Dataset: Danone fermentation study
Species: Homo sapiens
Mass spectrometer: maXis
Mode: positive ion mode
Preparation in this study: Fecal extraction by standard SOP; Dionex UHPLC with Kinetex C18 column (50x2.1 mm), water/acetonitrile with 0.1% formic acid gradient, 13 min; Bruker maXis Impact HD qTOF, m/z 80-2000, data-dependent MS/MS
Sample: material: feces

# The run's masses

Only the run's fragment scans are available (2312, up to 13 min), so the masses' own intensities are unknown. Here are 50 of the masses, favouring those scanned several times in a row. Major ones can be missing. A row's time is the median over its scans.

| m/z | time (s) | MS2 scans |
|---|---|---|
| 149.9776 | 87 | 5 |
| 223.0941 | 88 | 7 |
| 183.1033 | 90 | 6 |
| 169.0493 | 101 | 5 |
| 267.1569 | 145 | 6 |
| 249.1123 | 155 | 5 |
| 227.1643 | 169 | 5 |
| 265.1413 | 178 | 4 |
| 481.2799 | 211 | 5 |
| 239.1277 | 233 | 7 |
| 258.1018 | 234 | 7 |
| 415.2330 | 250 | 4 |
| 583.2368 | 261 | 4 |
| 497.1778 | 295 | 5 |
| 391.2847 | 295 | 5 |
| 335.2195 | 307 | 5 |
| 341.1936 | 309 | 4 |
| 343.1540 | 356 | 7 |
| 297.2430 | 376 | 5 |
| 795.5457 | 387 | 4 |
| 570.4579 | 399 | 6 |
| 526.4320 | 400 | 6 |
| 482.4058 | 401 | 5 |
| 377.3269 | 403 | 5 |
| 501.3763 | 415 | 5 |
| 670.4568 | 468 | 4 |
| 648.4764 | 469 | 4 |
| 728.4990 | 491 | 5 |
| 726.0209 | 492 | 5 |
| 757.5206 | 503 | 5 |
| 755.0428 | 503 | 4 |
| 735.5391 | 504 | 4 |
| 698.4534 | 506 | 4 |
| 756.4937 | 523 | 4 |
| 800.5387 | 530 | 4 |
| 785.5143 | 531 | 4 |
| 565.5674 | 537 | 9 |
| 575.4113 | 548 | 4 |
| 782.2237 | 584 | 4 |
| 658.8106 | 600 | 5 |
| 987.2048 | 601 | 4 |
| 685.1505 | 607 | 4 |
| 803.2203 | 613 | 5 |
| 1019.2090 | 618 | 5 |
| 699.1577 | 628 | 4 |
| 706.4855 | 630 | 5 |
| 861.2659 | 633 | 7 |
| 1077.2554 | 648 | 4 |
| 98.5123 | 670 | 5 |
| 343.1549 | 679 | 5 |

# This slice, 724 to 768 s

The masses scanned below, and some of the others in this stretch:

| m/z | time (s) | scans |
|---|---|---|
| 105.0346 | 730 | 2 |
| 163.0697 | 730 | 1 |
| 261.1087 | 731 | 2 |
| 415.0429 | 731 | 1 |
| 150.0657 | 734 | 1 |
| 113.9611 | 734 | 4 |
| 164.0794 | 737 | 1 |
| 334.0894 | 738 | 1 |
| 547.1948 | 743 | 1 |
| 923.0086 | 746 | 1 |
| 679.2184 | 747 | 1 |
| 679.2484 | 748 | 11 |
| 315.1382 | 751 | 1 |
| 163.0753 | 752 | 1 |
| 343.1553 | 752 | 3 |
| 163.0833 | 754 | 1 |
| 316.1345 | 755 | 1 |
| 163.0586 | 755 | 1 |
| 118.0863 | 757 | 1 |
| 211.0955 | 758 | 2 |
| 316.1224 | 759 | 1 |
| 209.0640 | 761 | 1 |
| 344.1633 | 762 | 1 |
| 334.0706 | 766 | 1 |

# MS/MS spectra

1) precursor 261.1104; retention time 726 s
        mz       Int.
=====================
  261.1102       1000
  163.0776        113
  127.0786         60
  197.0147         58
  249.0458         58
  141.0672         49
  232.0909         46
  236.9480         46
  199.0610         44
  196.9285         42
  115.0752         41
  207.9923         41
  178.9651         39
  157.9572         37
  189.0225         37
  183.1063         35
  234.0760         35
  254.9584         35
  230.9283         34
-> Composition C13H18NaO4+; not identified further. This ion alone may not settle the call.

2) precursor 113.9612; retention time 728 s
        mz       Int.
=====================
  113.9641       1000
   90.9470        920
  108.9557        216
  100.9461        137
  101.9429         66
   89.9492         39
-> Likely inorganic or metal-containing ion. A better scan would help confirm this.

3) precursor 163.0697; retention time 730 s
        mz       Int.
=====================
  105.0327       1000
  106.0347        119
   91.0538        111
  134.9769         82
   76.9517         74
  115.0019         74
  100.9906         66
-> No confident match or formula.

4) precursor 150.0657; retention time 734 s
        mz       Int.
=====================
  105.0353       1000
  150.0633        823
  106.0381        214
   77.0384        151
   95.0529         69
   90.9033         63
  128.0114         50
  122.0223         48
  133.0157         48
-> Composition C7H8N3O+; not identified further. A better scan would help confirm this.

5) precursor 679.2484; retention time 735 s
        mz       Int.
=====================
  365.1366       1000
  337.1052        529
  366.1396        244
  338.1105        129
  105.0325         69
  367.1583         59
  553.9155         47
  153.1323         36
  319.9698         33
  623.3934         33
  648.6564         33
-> Tentative composition C35H35N8O5S+. A better scan would help confirm this.
Possible structures for C35H34N8O5S [M+H]+ (probability):
[C-]#[N+]C(=Cc1cc2c(s1)-c1ccc(N(C)CCOC(=O)NCc3ccc(COc4nc(N)nc5nc[nH]c45)cc3)cc1C2(C)C)C(=O)OC: 0.13
COC(=O)C(C#N)=Cc1cc2c(s1)-c1ccc(N(C)CCOC(=O)NCc3ccc(COc4nc(N)nc5nc[nH]c45)cc3)cc1C2(C)C: 0.07
not listed: 0.80
Peak formulas, by exact mass:
105.0325 C7H5O+

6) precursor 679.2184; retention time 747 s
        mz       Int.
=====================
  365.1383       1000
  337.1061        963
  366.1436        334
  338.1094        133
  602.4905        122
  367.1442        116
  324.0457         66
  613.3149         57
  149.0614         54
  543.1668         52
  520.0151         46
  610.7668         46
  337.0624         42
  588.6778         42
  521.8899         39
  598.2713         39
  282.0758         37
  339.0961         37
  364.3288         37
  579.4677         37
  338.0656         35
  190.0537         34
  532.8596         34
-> Formula candidates: C27H39N2O18+, score 0.42.

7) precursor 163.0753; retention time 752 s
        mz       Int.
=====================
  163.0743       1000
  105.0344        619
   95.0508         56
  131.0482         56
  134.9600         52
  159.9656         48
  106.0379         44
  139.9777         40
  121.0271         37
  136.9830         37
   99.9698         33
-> Composition C10H11O2+; not identified further. A better scan would help confirm this.

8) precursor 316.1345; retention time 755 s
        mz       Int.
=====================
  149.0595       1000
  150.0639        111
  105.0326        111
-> Formula candidates: C21H18NO2+, score 0.11.

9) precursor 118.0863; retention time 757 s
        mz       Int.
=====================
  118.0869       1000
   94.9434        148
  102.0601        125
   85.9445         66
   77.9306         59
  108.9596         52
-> Composition C5H12NO2+; not identified further.

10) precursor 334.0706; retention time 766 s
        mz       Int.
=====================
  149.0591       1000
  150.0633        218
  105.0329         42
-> Formula candidates: C11H16N3O7S+, score 0.11.

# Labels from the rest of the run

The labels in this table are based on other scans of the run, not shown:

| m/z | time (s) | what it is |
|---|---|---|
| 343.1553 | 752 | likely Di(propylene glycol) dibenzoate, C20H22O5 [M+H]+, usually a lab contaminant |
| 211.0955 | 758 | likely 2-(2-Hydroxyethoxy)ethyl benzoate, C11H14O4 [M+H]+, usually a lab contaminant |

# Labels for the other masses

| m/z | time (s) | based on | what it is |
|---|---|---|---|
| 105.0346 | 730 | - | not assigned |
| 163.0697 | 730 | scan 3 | not assigned |
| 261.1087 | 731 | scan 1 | probably C13H18NaO4+ |
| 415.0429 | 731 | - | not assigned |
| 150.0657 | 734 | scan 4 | probably C7H8N3O+ |
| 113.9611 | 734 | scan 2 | probably an inorganic or metal-containing ion |
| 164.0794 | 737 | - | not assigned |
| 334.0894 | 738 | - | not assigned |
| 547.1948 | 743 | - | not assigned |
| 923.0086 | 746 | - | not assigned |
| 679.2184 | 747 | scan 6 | not assigned |
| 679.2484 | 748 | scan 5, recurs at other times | tentatively C35H35N8O5S+ (perhaps background, or a peak's tail) |
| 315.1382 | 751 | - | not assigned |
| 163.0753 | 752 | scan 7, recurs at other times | probably C10H11O2+ (perhaps background, or a peak's tail) |
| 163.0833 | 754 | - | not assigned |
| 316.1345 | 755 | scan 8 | not assigned |
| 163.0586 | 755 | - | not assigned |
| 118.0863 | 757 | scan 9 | probably C5H12NO2+ |
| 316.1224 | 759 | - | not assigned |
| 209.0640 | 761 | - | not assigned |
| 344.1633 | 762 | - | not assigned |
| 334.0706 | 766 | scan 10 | not assigned |